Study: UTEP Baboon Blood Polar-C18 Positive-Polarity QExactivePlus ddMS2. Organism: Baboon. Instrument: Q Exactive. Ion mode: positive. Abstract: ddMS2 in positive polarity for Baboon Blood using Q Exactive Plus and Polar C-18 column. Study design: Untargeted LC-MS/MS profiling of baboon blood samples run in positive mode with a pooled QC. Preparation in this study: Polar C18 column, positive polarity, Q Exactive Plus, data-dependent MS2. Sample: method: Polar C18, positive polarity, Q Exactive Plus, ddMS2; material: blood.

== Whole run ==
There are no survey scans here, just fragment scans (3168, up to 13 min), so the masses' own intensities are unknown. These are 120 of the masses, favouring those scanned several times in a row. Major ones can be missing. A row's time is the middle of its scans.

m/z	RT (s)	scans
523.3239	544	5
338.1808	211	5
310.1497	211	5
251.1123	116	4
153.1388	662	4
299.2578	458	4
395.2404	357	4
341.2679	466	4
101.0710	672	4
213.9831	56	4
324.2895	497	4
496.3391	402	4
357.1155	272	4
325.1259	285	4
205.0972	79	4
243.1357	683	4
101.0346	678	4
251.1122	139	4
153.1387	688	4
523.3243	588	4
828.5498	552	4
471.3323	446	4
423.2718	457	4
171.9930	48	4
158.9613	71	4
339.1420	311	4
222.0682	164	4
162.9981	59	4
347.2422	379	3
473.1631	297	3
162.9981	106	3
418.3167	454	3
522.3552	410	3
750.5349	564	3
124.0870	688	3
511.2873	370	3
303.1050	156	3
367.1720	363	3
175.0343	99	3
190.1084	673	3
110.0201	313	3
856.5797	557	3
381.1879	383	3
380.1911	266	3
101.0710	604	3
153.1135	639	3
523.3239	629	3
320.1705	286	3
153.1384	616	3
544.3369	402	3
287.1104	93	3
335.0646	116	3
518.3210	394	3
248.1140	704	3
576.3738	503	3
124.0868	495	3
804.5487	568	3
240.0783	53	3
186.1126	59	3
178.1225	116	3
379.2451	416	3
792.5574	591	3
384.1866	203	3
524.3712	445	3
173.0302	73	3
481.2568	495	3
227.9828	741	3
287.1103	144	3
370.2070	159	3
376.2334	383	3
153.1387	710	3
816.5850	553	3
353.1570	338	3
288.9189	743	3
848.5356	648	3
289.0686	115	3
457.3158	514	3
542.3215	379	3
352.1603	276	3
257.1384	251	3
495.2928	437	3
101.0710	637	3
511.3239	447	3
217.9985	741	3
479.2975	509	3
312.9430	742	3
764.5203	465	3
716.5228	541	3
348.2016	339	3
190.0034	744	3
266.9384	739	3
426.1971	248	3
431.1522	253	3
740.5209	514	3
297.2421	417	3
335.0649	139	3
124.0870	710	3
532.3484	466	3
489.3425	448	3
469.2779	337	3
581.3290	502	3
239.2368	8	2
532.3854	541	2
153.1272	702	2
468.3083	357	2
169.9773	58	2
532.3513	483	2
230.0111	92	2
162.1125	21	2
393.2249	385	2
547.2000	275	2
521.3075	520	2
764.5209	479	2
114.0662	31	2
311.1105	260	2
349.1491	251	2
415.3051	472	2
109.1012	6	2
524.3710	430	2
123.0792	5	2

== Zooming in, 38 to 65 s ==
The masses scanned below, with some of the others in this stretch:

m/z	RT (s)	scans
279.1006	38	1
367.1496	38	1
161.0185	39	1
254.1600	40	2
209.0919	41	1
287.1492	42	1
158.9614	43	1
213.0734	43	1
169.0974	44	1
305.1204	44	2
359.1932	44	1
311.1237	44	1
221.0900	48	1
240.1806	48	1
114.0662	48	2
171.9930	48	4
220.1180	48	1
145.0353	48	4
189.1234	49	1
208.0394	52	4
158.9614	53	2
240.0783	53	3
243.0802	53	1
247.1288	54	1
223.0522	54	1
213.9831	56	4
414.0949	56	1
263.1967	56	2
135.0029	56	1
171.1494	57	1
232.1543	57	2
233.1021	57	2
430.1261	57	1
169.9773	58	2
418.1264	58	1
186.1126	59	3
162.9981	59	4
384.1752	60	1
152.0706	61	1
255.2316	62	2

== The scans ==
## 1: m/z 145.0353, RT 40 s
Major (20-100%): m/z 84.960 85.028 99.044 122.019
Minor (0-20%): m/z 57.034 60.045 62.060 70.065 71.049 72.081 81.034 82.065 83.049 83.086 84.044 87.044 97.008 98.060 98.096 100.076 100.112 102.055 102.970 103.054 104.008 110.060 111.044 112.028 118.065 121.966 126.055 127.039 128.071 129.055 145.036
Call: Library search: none. No formula scored well. Low-mass fragments fit 99.044 C5H7O2+, 85.028 C4H5O2+, 81.034 C5H5O+, 71.049 C4H7O+.

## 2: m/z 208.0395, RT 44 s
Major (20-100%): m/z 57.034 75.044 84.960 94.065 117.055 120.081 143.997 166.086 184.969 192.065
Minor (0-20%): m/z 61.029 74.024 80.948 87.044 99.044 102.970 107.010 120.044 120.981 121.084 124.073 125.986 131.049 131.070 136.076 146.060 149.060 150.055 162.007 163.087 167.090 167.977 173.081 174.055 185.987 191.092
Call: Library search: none. No formula scored well. Low-mass fragments fit 131.070 C6H11O3+, 117.055 C5H9O3+, 75.044 C3H7O2+, 57.034 C3H5O+.

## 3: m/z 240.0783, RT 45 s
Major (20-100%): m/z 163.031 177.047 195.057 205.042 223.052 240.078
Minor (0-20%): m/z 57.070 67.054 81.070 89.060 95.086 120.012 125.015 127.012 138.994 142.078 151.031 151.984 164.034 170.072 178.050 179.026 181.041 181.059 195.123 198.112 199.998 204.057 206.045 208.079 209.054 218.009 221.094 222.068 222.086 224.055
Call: Tentative composition C12H15ClNO2+. (p = 0.73).
Peaks: 240.078 C12H15ClNO2+ precursor; 223.052 C12H12ClO2+ (loss of NH3); 222.068 C12H13ClNO+ (loss of H2O); 205.042 C12H10ClO+ (loss of H2O + NH3); 204.057 C12H11ClN+ (loss of 2 H2O); 195.057 C11H12ClO+ (loss of CH3NO); 181.041 C10H10ClO+ (loss of C2H5NO); 179.026 C10H8ClO+ (loss of C2H7NO); 177.047 C11H10Cl+ (loss of CH5NO2); 170.072 C9H13ClN+ (loss of C3H2O2); 163.031 C10H8Cl+ (loss of C2H7NO2); 138.994 C7H4ClO+; 125.015 C7H6Cl+; 95.086 C7H11+; 81.070 C6H9+; 67.054 C5H7+; 57.070 C4H9+

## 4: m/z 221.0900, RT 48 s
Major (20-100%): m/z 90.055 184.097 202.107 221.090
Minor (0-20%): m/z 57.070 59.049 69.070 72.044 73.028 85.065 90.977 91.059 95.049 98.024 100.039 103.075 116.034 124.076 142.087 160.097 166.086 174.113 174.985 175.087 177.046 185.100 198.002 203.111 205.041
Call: Likely formula C11H12N2O3 ([M+H]+, ion C11H13N2O3+). (p = 0.78).
Peaks: 221.090 C11H13N2O3+ precursor; 124.076 C7H10NO+ (loss of C4H3NO2); 116.034 C4H6NO3+; 98.024 C4H4NO2+; 90.055 C3H8NO2+; 85.065 C5H9O+; 72.044 C3H6NO+

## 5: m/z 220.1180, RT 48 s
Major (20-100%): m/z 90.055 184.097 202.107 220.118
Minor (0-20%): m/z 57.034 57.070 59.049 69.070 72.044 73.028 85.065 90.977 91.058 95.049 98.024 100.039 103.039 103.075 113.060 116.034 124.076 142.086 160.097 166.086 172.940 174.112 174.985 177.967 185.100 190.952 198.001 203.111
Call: pantothenic acid, C9H17NO5, [M+H]+, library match (level 2). SMILES CC(C)(CO)C(O)C(=O)NCCC(=O)O.
Peaks: 220.118 C9H18NO5+ precursor; 202.107 C9H16NO4+ (loss of H2O); 184.097 C9H14NO3+ (loss of 2 H2O); 174.112 C8H16NO3+ (loss of CH2O2); 166.086 C9H12NO2+ (loss of 3 H2O); 160.097 C7H14NO3+ (piece *CNC(=O)C(O)C(C)(C)CO); 142.086 C7H12NO2+ (loss of C2H6O3); 124.076 C7H10NO+; 116.034 C4H6NO3+ (piece *C(=O)NCCC(=O)O); 113.060 C6H9O2+; 103.075 C5H11O2+ (piece *C(O)C(C)(C)CO); 100.039 C4H6NO2+; 98.024 C4H4NO2+; 95.049 C6H7O+; 90.055 C3H8NO2+; 85.065 C5H9O+; 73.028 C3H5O2+; 72.044 C3H6NO+; 69.070 C5H9+; 59.049 C3H7O+; 57.070 C4H9+

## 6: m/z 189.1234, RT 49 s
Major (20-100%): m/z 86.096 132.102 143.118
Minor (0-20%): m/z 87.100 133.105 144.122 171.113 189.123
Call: Likely formula C8H16N2O3 ([M+H]+, ion C8H17N2O3+). (p = 0.97).
Peaks: 189.123 C8H17N2O3+ precursor; 143.118 C7H15N2O+ (loss of CH2O2); 132.102 C6H14NO2+ (loss of C2H3NO); 86.096 C5H12N+
Ranked candidates for C8H16N2O3 [M+H]+: Gly-Ile, CCC(C)C(NC(=O)CN)C(=O)O (0.15); Gly-Leu, CC(C)CC(NC(=O)CN)C(=O)O (0.12); none of these (0.73)

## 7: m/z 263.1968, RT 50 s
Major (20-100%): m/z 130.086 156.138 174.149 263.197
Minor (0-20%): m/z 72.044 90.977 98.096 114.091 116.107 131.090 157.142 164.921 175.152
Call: Likely formula C12H26N2O4 ([M+H]+, ion C12H27N2O4+). (p = 0.97).
Peaks: 263.197 C12H27N2O4+ precursor; 174.149 C9H20NO2+ (loss of C3H7NO2); 156.138 C9H18NO+; 130.086 C6H12NO2+; 98.096 C6H12N+; 72.044 C3H6NO+

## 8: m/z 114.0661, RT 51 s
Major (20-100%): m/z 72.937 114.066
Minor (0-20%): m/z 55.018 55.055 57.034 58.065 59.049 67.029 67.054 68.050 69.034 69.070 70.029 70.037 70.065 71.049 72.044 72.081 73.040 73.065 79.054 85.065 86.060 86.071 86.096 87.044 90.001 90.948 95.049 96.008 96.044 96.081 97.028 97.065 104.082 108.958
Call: Tentative composition C4H8N3O+.

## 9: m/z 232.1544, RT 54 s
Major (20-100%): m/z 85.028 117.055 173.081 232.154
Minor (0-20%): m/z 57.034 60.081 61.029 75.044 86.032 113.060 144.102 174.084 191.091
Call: acylcarnitine; CAR 4:0; C11H21NO4; [M+H]+. The spectrum gives chain length, not branching or attachment site.
Peaks: 232.154 C11H22NO4+ precursor; 173.081 C8H13O4+ (loss of C3H9N); 117.055 C5H9O3+; 113.060 C6H9O2+; 85.028 C4H5O2+; 60.081 C3H10N+; 57.034 C3H5O+

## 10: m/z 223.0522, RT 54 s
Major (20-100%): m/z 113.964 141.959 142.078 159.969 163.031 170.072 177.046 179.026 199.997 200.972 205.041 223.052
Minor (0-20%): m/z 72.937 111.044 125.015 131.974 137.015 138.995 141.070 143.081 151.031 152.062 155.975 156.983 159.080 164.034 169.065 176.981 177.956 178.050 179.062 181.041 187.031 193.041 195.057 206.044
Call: Composition C12H12ClO2+; not identified further. This ion alone may not settle the call. (p = 0.93).
Peaks: 223.052 C12H12ClO2+ precursor; 205.041 C12H10ClO+ (loss of H2O); 195.057 C11H12ClO+ (loss of CO); 193.041 C11H10ClO+ (loss of CH2O); 187.031 C12H8Cl+ (loss of 2 H2O); 181.041 C10H10ClO+ (loss of C2H2O); 179.062 C11H12Cl+ (loss of CO2); 179.026 C10H8ClO+ (loss of C2H4O); 177.046 C11H10Cl+ (loss of CH2O2); 170.072 C12H10O+•; 169.065 C12H9O+; 163.031 C10H8Cl+ (loss of C2H4O2); 159.080 C11H11O+ (loss of CHClO); 151.031 C9H8Cl+ (loss of C3H4O2); 142.078 C11H10+•; 141.070 C11H9+ (loss of CH3ClO2); 138.995 C7H4ClO+ (loss of C5H8O); 137.015 C8H6Cl+ (loss of C4H6O2); 125.015 C7H6Cl+ (loss of C5H6O2); 111.044 C6H7O2+

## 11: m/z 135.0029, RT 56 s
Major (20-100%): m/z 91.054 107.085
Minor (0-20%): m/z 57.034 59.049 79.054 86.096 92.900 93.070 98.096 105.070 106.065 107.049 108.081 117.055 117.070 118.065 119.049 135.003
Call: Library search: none. No formula scored well.

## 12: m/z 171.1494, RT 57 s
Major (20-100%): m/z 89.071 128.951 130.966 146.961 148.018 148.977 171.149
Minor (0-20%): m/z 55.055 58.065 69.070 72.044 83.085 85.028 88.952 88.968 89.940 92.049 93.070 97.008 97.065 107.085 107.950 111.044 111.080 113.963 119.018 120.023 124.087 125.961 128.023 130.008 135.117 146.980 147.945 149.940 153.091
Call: Tentative composition C9H19N2O+. Some main peaks are unassigned, so the spectrum may be mixed.

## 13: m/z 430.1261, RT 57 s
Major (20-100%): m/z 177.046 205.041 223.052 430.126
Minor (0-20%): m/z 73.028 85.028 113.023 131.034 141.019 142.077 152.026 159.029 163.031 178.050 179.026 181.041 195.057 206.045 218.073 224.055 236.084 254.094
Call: Likely formula C19H24ClNO8 ([M+H]+, ion C19H25ClNO8+). (p = 0.88).
Peaks: 430.126 C19H25ClNO8+ precursor; 254.094 C13H17ClNO2+; 236.084 C13H15ClNO+; 223.052 C12H12ClO2+; 218.073 C13H13ClN+; 205.041 C12H10ClO+; 195.057 C11H12ClO+; 181.041 C10H10ClO+; 179.026 C10H8ClO+; 177.046 C11H10Cl+; 163.031 C10H8Cl+; 113.023 C5H5O3+; 85.028 C4H5O2+
Ranked candidates for C19H24ClNO8 [M+H]+: CNC1(c2ccccc2Cl)CCCC(OC2OC(C(=O)O)C(O)C(O)C2O)C1=O (in silico) (0.13); CNC1(c2ccccc2Cl)CC(OC2OC(C(=O)O)C(O)C(O)C2O)CCC1=O (in silico) (0.05); none of these (0.82)

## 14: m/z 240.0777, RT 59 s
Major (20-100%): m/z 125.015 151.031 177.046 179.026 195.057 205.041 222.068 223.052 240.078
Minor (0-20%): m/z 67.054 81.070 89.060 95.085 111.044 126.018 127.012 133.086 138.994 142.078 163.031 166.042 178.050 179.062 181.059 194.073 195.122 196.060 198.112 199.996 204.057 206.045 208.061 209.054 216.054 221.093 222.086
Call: Reads as calcium adduct ion (CaC9H16N2O3+). (p = 0.61)

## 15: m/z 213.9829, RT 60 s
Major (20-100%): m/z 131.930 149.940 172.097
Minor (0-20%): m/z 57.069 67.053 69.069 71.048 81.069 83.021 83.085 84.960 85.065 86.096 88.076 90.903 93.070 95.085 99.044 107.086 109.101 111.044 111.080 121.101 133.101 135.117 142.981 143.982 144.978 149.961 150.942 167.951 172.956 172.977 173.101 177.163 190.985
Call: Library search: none. No formula scored well.

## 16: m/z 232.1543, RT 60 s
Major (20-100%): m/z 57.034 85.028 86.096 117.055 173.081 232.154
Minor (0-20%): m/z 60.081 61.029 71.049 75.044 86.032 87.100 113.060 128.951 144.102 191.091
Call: [M+H]+ of CAR 4:0, C11H21NO4 (rule-based lipid annotation).
Peaks: 232.154 C11H22NO4+ precursor; 173.081 C8H13O4+ (loss of C3H9N); 117.055 C5H9O3+; 113.060 C6H9O2+; 86.096 C5H12N+; 85.028 C4H5O2+; 60.081 C3H10N+; 57.034 C3H5O+

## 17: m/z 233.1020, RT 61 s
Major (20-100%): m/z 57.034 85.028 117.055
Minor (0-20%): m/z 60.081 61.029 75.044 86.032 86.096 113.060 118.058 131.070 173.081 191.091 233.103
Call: Tentative composition C10H17O6+. (p = 0.69).
Peaks: 233.103 C10H17O6+ precursor; 191.091 C8H15O5+ (loss of C2H2O); 173.081 C8H13O4+ (loss of C2H4O2); 117.055 C5H9O3+; 113.060 C6H9O2+; 85.028 C4H5O2+; 75.044 C3H7O2+; 61.029 C2H5O2+; 57.034 C3H5O+

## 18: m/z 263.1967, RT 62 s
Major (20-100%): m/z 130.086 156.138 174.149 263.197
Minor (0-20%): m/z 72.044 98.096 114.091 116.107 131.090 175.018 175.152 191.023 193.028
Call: Likely formula C12H26N2O4 ([M+H]+, ion C12H27N2O4+). (p = 0.97).
Peaks: 263.197 C12H27N2O4+ precursor; 174.149 C9H20NO2+ (loss of C3H7NO2); 156.138 C9H18NO+; 130.086 C6H12NO2+; 98.096 C6H12N+

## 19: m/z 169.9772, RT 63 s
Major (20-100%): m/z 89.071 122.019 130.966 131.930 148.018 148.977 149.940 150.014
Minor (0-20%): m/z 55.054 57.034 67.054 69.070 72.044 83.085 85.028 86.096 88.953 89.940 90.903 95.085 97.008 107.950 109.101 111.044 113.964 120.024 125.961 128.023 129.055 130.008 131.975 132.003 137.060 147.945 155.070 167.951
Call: Reads as iron adduct ion (FeC4H6N2O2+). This scan alone may not settle the call. (p = 0.86)

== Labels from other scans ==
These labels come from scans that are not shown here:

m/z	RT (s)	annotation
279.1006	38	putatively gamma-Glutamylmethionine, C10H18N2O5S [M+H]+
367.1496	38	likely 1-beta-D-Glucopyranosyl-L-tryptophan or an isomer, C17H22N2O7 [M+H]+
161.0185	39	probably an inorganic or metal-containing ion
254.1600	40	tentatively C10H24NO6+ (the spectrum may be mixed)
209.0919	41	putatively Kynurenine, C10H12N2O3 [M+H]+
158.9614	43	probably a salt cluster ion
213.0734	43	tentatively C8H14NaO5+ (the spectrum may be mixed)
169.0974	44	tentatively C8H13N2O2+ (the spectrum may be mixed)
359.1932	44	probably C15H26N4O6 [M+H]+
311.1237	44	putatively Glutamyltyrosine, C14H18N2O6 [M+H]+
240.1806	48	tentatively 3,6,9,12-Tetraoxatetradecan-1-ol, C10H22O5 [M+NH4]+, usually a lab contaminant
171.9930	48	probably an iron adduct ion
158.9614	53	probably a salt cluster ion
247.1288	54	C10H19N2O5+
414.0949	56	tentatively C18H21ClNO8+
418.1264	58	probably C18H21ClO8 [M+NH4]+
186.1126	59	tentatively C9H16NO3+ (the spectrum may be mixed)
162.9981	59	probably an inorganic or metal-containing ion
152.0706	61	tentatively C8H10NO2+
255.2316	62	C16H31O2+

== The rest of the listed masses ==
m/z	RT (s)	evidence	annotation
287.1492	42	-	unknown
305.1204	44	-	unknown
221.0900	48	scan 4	probably C11H12N2O3 [M+H]+
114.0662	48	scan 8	tentatively C4H8N3O+
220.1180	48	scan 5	putatively pantothenic acid, C9H17NO5 [M+H]+
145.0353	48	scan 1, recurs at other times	unknown (perhaps background, or a peak's tail)
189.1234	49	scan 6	probably C8H16N2O3 [M+H]+
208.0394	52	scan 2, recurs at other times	unknown (perhaps background, or a peak's tail)
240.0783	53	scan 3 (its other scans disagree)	tentatively C12H15ClNO2+
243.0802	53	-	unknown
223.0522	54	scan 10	probably C12H12ClO2+
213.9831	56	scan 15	unknown
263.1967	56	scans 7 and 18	probably C12H26N2O4 [M+H]+
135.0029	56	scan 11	unknown
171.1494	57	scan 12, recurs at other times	tentatively C9H19N2O+ (the spectrum may be mixed) (perhaps background, or a peak's tail)
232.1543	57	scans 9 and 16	CAR 4:0, C11H21NO4 [M+H]+
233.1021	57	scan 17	tentatively C10H17O6+
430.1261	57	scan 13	probably C19H24ClNO8 [M+H]+
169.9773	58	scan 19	probably an iron adduct ion
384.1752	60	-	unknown